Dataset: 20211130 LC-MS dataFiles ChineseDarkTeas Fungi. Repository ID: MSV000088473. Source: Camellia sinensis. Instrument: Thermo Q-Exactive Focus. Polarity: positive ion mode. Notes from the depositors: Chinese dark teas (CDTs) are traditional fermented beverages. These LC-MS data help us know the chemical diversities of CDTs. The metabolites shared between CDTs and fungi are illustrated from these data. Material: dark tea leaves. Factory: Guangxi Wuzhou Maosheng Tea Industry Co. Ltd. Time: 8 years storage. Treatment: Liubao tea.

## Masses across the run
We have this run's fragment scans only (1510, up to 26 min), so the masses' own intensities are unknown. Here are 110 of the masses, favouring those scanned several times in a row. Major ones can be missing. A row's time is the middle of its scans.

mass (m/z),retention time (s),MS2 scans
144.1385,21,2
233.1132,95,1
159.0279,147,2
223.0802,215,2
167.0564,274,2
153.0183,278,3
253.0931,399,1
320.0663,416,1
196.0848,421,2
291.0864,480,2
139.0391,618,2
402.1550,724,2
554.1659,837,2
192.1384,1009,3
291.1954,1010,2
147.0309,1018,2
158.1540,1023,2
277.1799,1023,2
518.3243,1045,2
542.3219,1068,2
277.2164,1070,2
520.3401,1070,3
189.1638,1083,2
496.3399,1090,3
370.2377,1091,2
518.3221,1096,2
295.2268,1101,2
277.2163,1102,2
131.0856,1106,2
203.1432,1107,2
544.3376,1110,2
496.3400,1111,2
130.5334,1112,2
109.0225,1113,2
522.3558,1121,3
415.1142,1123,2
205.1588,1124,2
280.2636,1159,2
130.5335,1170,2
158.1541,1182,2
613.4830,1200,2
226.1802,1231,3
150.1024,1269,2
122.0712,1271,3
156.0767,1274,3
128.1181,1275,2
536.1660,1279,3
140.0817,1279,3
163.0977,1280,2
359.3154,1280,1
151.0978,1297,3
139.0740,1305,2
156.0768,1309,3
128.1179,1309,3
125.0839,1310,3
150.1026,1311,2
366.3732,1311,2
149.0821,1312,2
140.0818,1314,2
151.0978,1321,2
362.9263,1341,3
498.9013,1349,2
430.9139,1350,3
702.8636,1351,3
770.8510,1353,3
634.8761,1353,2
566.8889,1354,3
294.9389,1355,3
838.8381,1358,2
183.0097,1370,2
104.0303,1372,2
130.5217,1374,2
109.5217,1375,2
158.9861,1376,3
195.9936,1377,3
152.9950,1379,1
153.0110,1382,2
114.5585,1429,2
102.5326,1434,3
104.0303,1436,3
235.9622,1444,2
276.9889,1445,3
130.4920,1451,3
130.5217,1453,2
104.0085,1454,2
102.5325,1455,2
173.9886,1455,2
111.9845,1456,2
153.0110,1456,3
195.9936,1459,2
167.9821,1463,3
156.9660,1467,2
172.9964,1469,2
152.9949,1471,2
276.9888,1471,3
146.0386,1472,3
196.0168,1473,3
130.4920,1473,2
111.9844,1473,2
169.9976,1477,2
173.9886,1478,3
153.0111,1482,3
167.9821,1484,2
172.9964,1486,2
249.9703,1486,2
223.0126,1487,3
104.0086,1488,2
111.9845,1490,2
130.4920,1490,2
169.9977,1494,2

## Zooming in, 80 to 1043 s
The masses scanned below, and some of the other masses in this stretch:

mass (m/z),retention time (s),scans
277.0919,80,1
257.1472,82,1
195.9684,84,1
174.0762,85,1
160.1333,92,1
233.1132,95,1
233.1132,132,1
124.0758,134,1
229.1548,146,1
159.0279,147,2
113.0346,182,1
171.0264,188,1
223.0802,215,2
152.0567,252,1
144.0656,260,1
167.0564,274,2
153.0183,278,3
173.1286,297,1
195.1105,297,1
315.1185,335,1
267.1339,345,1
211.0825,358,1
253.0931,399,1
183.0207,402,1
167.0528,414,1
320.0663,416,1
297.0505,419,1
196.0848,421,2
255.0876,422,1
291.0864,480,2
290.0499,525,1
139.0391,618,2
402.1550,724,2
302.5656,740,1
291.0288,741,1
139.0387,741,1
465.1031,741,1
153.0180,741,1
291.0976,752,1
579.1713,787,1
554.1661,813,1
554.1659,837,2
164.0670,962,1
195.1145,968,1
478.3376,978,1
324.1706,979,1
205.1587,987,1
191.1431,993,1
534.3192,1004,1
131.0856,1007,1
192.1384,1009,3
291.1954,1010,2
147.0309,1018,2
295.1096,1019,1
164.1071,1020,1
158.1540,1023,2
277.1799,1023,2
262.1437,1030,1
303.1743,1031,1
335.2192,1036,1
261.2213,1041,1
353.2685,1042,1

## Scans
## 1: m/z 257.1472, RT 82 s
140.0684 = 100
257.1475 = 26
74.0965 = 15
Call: Fragment formulas: 140.0684 C5H11NNaO2+, 74.0965 C4H12N+. Ion formula C10H22N2NaO4+; adduct and structure open. (p = 0.96) Class: Carboxylic acids and derivatives.

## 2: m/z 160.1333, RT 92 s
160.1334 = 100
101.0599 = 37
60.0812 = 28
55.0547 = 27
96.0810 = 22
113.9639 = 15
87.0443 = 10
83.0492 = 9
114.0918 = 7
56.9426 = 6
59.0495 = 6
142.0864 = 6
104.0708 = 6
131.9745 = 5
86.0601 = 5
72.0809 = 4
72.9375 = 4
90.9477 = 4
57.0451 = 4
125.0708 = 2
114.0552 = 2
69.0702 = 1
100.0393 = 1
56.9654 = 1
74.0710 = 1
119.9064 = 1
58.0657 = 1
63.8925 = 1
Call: Assigned ions: 101.0599 C5H9O2+, 60.0812 C3H10N+, 55.0547 C4H7+. Ion formula C8H18NO2+; adduct and structure open. (p = 1.00)

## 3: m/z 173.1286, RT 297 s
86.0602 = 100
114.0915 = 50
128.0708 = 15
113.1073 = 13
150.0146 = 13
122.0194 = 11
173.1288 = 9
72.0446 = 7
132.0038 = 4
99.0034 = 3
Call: Neutral losses: C2H7N to 128.0708, C2H4O2 to 113.1073. Fragments: 128.0708 C6H10NO2+, 114.0915 C6H12NO+, 113.1073 C6H13N2+, 86.0602 C4H8NO+, 72.0446 C3H6NO+. Tentatively 4-acetamido-N,N-dimethylbutanamide, CC(=O)NCCCC(=O)N(C)C (C8H16N2O2, [M+H]+). (p = 0.50).
Possible structures for C8H16N2O2 [M+H]+ (probability):
  50% 4-acetamido-N,N-dimethylbutanamide, CC(=O)NCCCC(=O)N(C)C
  8% CCNC(=O)CCCNC(C)=O (in silico)
  42% other

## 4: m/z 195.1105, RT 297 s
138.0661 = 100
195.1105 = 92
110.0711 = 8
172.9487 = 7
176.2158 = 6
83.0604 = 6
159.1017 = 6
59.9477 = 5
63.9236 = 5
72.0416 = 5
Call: Appears at about the same time as scan 3, and together they fit one molecule, C8H16N2O2, as [M+H]+ there and [M+Na]+ here. So this ion is probably C8H16N2NaO2+.

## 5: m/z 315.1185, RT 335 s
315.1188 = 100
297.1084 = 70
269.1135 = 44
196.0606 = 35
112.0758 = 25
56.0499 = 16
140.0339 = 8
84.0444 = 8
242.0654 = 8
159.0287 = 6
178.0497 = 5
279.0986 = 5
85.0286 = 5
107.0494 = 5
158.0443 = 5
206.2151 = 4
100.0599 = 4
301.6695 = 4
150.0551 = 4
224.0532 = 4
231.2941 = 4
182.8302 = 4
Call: Fragment formulas: 297.1084 C13H17N2O6+, 269.1135 C12H17N2O5+, 196.0606 C9H10NO4+. Ion formula C13H19N2O7+; adduct and structure open. (p = 0.98)

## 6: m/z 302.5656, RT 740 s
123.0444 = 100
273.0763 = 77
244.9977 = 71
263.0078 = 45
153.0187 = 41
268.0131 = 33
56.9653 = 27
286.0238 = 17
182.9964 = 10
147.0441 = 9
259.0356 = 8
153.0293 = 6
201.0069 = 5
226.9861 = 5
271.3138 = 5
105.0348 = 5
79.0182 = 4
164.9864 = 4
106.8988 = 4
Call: Unassigned.

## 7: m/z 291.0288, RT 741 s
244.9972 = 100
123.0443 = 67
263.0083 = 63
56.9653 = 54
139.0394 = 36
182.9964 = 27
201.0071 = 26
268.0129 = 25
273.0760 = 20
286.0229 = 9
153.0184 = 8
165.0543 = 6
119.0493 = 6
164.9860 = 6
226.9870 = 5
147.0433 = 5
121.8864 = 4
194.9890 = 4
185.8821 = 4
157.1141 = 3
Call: Small ions: 139.0394 C7H7O3+, 123.0443 C7H7O2+.

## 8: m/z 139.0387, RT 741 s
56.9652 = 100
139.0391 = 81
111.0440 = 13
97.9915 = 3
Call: Neutral losses: CO to 111.0440. Best ion formula, uncertain: C7H7O3+. Much of the strong signal is not assigned to this ion.

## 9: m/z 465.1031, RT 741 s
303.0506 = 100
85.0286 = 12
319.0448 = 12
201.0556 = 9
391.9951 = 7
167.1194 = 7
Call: Assigned product ions: 303.0506 C15H11O7+, 85.0286 C4H5O2+. Ion formula C21H21O12+; adduct and structure open. (p = 1.00) Class: Flavonoids.

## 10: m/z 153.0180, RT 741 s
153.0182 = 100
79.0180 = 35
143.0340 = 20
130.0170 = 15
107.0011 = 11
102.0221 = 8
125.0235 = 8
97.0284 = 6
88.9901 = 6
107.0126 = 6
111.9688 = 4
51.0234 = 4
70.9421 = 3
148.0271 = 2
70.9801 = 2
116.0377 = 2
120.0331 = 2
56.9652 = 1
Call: Neutral losses: CO to 125.0235, CH2O2 to 107.0126, C2H2O3 to 79.0180. Assigned product ions: 125.0235 C6H5O3+, 97.0284 C5H5O2+, 79.0180 C5H3O+. Gallic acid, O=C(O)c1cc(O)c(O)c(O)c1 or a close isomer (C7H6O5, [M+H-H2O]+).

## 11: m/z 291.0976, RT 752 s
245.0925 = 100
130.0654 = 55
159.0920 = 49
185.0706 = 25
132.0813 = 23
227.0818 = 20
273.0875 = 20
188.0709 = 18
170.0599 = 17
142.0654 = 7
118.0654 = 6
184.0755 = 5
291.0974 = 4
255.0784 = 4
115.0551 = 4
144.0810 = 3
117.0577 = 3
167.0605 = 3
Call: Neutral losses: H2O to 273.0875, CH2O2 to 245.0925, CH2O2 + H2O to 227.0818. Fragment formulas: 245.0925 C13H13N2O3+, 185.0706 C11H9N2O+, 159.0920 C10H11N2+, 130.0654 C9H8N+. Tentatively Malonyltryptophan, O=C(O)CC(=O)NC(Cc1c[nH]c2ccccc12)C(=O)O (C14H14N2O5, [M+H]+). (p = 0.67). Class: Carboxylic acids and derivatives.
Possible structures for C14H14N2O5 [M+H]+ (probability):
  67% Malonyltryptophan, O=C(O)CC(=O)NC(Cc1c[nH]c2ccccc12)C(=O)O
  33% other

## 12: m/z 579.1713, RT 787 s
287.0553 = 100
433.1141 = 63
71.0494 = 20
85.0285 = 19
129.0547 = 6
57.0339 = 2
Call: Peaks explained: 433.1141 C21H21O10+, 287.0553 C15H11O6+, 129.0547 C6H9O3+, 85.0285 C4H5O2+, 71.0494 C4H7O+, 57.0339 C3H5O+. [M+H]+, C27H30O14, CC1OC(Oc2cc(O)c3c(=O)c(OC4OC(C)C(O)C(O)C4O)c(-c4ccc(O)cc4)oc3c2)C(O)C(O)C1O, Kaempferitrin [level 2] Regioisomers cannot be ruled out by MS2.

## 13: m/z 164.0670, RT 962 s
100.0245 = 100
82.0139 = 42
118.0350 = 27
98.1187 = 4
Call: Probably not a sample metabolite as such: magnesium adduct ion, MgC6H10N3O+. This scan alone may not settle the call. (p = 0.81)

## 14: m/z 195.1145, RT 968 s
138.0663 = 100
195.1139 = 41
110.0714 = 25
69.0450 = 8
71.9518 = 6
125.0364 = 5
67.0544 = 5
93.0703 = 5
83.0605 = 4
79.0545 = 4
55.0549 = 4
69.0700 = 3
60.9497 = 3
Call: Best ion formula, uncertain: C8H20O3P+. This spectrum alone may not be enough to confirm it.

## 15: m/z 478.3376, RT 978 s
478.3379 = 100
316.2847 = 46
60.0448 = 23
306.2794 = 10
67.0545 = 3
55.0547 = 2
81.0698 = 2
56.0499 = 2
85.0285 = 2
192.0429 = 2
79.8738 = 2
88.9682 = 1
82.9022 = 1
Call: Neutral losses: C6H10O5 to 316.2847. Fragment formulas: 316.2847 C18H38NO3+, 67.0545 C5H7+, 60.0448 C2H6NO+, 55.0547 C4H7+. Best ion formula, uncertain: C24H48NO8+. (p = 0.54)

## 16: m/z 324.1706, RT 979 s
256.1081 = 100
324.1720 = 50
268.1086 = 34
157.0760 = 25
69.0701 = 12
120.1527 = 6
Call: Neutral losses: C4H8 to 268.1086, C5H8 to 256.1081. Fragment formulas: 268.1086 C15H14N3O2+, 256.1081 C14H14N3O2+, 157.0760 C10H9N2+, 69.0701 C5H9+. [M+H]+ of C19H21N3O2, probably neoechinulin A, C=CC(C)(C)c1[nH]c2ccccc2c1C=C1NC(=O)C(C)NC1=O. (p = 0.90). Class: Carboxylic acids and derivatives.
Possible structures for C19H21N3O2 [M+H]+ (probability):
  90% neoechinulin A, C=CC(C)(C)c1[nH]c2ccccc2c1C=C1NC(=O)C(C)NC1=O
  10% other

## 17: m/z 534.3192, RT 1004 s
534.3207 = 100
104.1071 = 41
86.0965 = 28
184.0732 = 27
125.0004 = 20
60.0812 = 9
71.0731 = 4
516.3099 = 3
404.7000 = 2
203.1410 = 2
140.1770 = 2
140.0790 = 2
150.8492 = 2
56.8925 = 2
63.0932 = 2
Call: Fragments: 516.3099 C26H47NO7P+, 184.0732 C5H15NO4P+, 125.0004 C2H6O4P+, 104.1071 C5H14NO+, 86.0965 C5H12N+, 60.0812 C3H10N+. Tentatively the lipid PC 18:2 (C26H48NO8P, [M+H]+). (p = 0.70)

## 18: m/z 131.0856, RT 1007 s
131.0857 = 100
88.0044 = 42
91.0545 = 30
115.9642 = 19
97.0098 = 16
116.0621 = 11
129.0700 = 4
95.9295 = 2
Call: Best ion formula, uncertain: C10H11+.

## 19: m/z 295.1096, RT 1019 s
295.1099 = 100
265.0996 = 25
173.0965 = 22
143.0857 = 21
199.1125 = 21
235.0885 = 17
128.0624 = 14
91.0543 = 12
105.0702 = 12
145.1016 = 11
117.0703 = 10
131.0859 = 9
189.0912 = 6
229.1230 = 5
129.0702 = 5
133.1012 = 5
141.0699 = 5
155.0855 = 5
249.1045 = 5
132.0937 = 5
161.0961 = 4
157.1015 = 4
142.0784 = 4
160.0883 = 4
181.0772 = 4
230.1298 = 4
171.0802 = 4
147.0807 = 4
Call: Neutral losses: CH2O to 265.0996, CH2O2 to 249.1045, C2H4O2 to 235.0885. Assigned ions: 265.0996 C15H18ClO2+, 199.1125 C14H15O+, 173.0965 C12H13O+, 143.0857 C11H11+. Best ion formula, uncertain: C16H20ClO3+. (p = 0.71)

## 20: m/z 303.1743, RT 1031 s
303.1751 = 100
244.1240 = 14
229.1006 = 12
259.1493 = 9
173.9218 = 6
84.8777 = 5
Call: Ion formula C22H23O+; adduct and structure open. This scan alone may not settle the call.

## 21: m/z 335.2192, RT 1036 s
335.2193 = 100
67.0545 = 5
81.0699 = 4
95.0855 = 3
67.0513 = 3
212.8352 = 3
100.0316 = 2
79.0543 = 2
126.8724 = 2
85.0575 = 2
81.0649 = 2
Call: Likely formula C18H32O4 ([M+Na]+, ion C18H32NaO4+). This scan alone may not settle the call. (p = 0.75)

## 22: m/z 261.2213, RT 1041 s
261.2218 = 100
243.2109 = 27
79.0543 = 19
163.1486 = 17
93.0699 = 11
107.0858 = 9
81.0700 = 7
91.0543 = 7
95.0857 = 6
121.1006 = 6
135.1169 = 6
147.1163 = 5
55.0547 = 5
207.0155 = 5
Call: Neutral losses: H2O to 243.2109. Ion formula C18H29O+; adduct and structure open. This scan alone may not settle the call. (p = 0.98)

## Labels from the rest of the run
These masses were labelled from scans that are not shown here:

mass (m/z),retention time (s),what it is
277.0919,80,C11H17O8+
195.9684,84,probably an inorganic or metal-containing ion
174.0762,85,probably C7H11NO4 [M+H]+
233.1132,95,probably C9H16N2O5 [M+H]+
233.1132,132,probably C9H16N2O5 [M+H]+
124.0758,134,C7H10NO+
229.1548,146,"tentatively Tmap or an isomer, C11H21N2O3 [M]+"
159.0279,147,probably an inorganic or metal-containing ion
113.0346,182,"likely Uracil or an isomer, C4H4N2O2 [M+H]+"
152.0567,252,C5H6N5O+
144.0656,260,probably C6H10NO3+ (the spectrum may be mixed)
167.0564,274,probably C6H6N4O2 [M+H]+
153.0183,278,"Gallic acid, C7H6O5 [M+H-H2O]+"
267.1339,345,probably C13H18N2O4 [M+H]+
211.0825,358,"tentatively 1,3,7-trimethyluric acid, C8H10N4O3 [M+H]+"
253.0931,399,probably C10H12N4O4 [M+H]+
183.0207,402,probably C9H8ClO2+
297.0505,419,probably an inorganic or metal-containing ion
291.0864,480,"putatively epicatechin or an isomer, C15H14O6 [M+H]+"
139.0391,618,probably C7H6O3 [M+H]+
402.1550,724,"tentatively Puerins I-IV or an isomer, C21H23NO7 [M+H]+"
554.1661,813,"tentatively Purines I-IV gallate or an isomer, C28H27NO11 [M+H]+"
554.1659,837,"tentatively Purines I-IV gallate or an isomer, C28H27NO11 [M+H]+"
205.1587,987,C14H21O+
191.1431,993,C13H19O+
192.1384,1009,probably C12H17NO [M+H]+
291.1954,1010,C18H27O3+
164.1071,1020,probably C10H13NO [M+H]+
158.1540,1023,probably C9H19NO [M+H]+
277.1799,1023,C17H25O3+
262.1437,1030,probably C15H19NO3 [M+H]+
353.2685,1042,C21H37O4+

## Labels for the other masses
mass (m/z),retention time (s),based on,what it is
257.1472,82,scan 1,C10H22N2NaO4+
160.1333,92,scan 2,C8H18NO2+
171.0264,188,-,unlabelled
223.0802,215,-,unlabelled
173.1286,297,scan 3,"tentatively 4-acetamido-N,N-dimethylbutanamide, C8H16N2O2 [M+H]+"
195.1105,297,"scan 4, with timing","probably [M+Na]+ of the molecule that gives 173.1286 (tentatively 4-acetamido-N,N-dimethylbutanamide)"
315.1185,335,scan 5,C13H19N2O7+
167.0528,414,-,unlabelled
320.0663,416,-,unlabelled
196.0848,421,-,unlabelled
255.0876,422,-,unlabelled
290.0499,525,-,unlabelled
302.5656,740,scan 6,unlabelled
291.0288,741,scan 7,unlabelled
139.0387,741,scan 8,tentatively C7H7O3+ (the spectrum may be mixed)
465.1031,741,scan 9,C21H21O12+
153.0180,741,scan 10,"likely Gallic acid or an isomer, C7H6O5 [M+H-H2O]+"
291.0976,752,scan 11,"tentatively Malonyltryptophan, C14H14N2O5 [M+H]+"
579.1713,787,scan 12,"putatively Kaempferitrin or an isomer, C27H30O14 [M+H]+"
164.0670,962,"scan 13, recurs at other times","probably a magnesium adduct ion (perhaps background, or a peak's tail)"
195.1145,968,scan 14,tentatively C8H20O3P+
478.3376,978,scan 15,tentatively C24H48NO8+
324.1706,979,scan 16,"likely neoechinulin A, C19H21N3O2 [M+H]+"
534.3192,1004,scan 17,"tentatively PC 18:2, C26H48NO8P [M+H]+"
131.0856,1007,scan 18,tentatively C10H11+
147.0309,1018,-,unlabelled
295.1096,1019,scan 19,tentatively C16H20ClO3+
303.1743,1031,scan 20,probably C22H23O+
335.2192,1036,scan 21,probably C18H32O4 [M+Na]+
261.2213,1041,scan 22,probably C18H29O+

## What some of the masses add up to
- At 297 s, 2 masses probably come from one molecule, tentatively 4-acetamido-N,N-dimethylbutanamide (C8H16N2O2): 173.1286 [M+H]+ and 195.1105 [M+Na]+.